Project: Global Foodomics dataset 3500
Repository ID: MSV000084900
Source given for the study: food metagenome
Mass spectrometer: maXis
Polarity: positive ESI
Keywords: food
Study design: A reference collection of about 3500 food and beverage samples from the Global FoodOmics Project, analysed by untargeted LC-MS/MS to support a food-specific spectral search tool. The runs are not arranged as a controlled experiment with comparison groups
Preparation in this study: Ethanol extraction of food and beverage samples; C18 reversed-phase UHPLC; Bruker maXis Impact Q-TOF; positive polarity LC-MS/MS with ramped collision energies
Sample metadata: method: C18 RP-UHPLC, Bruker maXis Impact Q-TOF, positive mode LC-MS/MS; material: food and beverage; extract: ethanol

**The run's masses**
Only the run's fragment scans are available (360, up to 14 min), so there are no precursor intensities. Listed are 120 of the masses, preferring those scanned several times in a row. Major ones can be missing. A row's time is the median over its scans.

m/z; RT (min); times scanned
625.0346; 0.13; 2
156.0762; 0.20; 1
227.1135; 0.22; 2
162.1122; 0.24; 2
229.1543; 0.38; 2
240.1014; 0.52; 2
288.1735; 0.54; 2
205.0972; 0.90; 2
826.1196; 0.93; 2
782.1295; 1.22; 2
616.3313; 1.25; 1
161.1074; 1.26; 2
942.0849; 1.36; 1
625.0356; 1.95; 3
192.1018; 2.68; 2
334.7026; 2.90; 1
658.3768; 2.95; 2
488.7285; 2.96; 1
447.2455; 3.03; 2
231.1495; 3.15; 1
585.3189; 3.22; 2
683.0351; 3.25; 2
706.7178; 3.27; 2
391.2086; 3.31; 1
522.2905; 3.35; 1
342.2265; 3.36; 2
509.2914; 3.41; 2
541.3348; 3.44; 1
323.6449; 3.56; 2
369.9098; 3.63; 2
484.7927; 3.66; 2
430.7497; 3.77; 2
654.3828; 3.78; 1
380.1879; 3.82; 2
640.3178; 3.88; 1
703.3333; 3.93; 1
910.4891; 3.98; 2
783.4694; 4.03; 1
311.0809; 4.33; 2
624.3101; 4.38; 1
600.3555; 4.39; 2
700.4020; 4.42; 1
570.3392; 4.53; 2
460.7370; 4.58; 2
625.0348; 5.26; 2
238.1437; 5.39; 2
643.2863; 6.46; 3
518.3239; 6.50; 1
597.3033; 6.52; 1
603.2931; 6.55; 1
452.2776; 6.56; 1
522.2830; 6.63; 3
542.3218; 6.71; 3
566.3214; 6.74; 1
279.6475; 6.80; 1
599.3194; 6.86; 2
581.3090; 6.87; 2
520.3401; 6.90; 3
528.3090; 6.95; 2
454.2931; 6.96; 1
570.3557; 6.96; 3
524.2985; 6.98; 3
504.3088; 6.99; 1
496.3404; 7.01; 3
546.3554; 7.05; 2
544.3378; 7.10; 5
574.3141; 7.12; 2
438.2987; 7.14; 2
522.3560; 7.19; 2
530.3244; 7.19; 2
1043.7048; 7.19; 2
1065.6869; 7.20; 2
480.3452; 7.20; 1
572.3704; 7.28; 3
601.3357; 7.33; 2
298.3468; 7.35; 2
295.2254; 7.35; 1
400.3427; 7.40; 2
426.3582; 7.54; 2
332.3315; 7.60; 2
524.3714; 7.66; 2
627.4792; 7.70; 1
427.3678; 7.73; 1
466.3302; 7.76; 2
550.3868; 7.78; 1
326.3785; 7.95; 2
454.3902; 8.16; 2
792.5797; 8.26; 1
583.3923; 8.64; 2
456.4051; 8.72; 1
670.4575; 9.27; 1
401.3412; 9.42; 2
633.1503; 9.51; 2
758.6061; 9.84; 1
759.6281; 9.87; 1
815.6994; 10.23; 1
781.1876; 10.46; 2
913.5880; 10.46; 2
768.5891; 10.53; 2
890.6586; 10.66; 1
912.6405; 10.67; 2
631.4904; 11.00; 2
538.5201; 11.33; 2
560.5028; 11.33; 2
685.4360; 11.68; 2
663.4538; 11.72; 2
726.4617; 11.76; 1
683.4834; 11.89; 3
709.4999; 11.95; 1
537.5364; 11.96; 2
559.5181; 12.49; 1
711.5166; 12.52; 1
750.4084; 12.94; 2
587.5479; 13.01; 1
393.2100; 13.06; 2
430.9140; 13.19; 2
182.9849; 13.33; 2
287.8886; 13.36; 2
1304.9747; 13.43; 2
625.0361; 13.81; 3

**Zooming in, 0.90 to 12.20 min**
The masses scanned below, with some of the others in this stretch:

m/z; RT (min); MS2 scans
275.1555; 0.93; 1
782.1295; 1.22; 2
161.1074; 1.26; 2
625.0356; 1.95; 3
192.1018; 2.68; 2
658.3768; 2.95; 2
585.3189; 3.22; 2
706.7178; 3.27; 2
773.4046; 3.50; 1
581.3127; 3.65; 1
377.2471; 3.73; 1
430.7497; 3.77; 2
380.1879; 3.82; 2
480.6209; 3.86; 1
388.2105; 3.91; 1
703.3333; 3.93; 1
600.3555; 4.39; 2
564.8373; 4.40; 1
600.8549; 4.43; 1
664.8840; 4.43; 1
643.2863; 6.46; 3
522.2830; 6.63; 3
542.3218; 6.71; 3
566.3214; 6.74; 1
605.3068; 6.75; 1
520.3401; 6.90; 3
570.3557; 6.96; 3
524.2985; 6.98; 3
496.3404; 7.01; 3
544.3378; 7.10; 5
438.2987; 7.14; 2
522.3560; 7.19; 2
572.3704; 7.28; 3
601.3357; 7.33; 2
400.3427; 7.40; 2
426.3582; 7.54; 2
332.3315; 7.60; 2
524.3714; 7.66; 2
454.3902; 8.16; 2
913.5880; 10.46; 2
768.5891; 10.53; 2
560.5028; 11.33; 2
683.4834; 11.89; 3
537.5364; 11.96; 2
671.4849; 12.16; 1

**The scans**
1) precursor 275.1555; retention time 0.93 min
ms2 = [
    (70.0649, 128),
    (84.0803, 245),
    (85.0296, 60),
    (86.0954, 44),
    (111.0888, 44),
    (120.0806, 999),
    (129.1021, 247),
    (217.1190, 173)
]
Low-mass fragments fit 129.1021 C6H13N2O+, 120.0806 C8H10N+, 84.0803 C5H10N+, 70.0649 C4H8N+. No formula scored well. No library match.

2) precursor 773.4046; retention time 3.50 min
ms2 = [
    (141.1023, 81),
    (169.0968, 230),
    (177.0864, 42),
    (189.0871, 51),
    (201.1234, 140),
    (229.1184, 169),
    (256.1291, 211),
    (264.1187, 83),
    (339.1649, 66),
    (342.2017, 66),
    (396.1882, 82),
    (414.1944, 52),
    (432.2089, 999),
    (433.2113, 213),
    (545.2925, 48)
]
Low-mass fragments fit 169.0968 C8H13N2O2+, 141.1023 C7H13N2O+. No formula scored well. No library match.

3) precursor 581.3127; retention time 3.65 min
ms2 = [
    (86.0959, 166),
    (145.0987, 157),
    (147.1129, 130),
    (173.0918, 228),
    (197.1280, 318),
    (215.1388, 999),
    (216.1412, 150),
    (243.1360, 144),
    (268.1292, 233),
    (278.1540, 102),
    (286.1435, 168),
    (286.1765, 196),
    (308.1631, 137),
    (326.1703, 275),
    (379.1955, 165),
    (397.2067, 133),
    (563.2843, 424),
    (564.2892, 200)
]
Low-mass fragments fit 173.0918 C7H13N2O3+, 147.1129 C6H15N2O2+, 86.0959 C5H12N+. No formula scored well. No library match.

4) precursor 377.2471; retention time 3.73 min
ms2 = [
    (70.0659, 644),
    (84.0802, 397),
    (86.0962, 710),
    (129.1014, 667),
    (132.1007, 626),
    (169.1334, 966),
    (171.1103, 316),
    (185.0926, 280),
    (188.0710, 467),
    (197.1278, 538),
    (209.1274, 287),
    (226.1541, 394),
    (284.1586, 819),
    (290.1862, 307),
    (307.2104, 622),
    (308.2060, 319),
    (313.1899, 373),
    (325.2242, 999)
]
Low-mass fragments fit 169.1334 C9H17N2O+, 86.0962 C5H12N+, 84.0802 C5H10N+. No formula scored well. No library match.

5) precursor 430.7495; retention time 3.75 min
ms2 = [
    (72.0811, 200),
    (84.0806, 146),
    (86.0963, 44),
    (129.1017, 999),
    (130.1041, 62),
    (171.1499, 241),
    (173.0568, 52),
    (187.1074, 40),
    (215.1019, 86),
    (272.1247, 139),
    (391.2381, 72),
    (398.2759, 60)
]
Low-mass fragments fit 129.1017 C6H13N2O+, 84.0806 C5H10N+, 72.0811 C4H10N+. No formula scored well. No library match.

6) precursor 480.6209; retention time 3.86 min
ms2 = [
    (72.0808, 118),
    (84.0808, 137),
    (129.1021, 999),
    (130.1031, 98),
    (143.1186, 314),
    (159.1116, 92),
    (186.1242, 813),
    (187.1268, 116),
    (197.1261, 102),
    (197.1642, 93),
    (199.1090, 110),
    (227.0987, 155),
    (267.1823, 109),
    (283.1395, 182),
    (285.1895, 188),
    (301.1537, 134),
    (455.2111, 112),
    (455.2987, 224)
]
Low-mass fragments fit 129.1021 C6H13N2O+, 84.0808 C5H10N+, 72.0808 C4H10N+. No formula scored well. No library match.

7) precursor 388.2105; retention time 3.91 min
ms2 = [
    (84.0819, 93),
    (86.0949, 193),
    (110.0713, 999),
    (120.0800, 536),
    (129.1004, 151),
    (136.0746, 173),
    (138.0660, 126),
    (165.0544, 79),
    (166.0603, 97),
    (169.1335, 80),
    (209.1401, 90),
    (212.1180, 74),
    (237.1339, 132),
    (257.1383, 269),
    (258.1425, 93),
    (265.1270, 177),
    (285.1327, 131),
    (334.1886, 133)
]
Low-mass fragments fit 169.1335 C9H17N2O+, 138.0660 C6H8N3O+, 120.0800 C8H10N+, 110.0713 C5H8N3+. No formula scored well. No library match.

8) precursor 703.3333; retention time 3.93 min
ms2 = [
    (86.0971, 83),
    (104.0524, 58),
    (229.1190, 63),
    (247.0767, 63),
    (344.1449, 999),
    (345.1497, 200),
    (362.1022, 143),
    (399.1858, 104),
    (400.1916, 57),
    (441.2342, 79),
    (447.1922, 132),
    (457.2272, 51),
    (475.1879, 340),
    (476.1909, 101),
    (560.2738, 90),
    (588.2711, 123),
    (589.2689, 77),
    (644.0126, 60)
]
Ion C30H51N6O11S+, likely [M+H]+ of C30H50N6O11S; structure open.
Assigned peaks: 86.0971 C5H12N+; 104.0524 C4H10NS+; 229.1190 C11H13N6+; 247.0767 C5H15N2O9+; 441.2342 C20H33N4O7+; 560.2738 C24H42N5O8S+

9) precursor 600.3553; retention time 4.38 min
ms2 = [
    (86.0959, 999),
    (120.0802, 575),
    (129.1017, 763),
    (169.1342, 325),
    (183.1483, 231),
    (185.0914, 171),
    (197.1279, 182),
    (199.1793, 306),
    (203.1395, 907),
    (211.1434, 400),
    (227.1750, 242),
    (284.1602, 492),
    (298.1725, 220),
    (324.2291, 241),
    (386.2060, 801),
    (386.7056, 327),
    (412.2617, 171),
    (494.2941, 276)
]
Low-mass fragments fit 129.1017 C6H13N2O+, 120.0802 C8H10N+, 86.0959 C5H12N+. No formula scored well. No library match.

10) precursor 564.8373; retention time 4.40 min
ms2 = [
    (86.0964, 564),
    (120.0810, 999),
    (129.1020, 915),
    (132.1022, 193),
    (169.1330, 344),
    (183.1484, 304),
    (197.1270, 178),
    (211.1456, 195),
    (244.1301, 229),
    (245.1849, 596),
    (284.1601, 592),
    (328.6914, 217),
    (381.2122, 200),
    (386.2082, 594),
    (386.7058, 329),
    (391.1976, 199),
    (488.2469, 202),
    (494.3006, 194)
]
Low-mass fragments fit 169.1330 C9H17N2O+, 132.1022 C6H14NO2+, 129.1020 C6H13N2O+, 120.0810 C8H10N+, 86.0964 C5H12N+. No formula scored well. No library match.

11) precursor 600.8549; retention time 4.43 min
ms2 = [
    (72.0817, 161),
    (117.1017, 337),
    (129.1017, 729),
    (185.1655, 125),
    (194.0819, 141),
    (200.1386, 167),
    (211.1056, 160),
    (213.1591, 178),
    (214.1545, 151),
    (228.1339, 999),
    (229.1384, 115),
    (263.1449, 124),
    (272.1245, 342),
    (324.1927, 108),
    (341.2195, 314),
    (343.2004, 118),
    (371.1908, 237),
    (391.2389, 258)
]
Low-mass fragments fit 129.1017 C6H13N2O+, 117.1017 C5H13N2O+. No formula scored well. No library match.

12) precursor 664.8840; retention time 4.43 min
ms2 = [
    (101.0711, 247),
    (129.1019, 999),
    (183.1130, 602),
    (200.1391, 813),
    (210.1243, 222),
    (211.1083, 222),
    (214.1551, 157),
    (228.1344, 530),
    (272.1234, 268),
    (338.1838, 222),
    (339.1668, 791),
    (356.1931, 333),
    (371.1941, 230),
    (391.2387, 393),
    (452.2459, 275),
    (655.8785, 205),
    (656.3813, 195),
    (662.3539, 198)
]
Low-mass fragments fit 129.1019 C6H13N2O+, 101.0711 C4H9N2O+. No formula scored well. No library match.

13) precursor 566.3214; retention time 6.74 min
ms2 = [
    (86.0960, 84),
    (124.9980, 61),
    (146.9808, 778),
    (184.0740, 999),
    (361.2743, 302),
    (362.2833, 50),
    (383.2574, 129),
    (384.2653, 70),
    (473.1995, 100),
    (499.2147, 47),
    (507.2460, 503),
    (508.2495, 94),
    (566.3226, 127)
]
Composition C28H50NNaO7P+; not identified further.
Assigned peaks: 86.0960 C5H12N+; 146.9808 C2H5NaO4P+; 361.2743 C23H37O3+; 362.2833 C26H36N+; 383.2574 C25H35O3+; 507.2460 C25H41NaO7P+; 566.3226 C28H50NNaO7P+ (precursor)

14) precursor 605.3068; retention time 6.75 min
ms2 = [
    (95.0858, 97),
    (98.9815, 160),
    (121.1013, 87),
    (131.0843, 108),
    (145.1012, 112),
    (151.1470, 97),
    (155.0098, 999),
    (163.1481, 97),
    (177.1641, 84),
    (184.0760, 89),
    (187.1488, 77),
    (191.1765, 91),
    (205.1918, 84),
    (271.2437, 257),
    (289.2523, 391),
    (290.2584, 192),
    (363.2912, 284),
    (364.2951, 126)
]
Tentatively the lipid LPI 20:3 (C29H51O12P, [M+H-H2O]+).
Assigned peaks: 95.0858 C7H11+; 121.1013 C9H13+; 131.0843 C10H11+; 145.1012 C11H13+; 151.1470 C11H19+; 155.0098 C3H8O5P+; 163.1481 C12H19+; 177.1641 C13H21+; 289.2523 C20H33O+

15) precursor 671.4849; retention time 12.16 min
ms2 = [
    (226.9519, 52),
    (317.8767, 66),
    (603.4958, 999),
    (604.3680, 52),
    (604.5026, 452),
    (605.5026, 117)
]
Candidate ion formulas, none certain: C39H68NaO7+ 0.09. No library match.

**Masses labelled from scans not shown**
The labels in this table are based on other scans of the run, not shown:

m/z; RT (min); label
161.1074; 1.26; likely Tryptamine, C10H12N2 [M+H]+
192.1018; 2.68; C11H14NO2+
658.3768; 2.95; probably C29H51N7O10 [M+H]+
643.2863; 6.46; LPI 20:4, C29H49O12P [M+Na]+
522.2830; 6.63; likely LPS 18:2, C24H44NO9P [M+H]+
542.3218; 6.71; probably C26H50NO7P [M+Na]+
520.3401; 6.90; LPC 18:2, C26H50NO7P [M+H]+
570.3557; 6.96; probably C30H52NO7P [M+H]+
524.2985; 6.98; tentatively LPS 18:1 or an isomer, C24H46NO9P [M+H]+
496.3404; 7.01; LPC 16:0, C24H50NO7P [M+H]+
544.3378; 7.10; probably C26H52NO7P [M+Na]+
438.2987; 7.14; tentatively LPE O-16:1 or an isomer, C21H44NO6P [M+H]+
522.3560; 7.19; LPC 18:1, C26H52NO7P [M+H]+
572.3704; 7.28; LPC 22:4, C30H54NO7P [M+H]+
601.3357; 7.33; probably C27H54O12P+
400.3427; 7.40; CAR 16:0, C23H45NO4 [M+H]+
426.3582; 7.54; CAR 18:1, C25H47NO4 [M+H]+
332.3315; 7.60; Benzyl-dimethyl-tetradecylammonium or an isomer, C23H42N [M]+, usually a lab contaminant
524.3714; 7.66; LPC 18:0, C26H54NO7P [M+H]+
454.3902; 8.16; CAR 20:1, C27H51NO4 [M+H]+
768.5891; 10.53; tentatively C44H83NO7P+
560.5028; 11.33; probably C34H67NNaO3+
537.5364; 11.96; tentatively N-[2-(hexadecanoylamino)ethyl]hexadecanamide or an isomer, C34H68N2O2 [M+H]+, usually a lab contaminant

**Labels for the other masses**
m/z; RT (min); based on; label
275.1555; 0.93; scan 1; unknown
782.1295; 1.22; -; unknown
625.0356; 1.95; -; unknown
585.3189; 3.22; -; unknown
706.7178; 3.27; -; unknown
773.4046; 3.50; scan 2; unknown
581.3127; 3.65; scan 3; unknown
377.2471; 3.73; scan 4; unknown
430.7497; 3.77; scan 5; unknown
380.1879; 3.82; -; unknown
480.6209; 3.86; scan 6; unknown
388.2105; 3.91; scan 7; unknown
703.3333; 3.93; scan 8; probably C30H50N6O11S [M+H]+
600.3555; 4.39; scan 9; unknown
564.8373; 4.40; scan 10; unknown
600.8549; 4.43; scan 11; unknown
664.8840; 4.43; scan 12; unknown
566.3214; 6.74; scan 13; C28H50NNaO7P+
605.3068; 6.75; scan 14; tentatively LPI 20:3, C29H51O12P [M+H-H2O]+
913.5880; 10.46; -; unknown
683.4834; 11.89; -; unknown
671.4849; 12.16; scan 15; unknown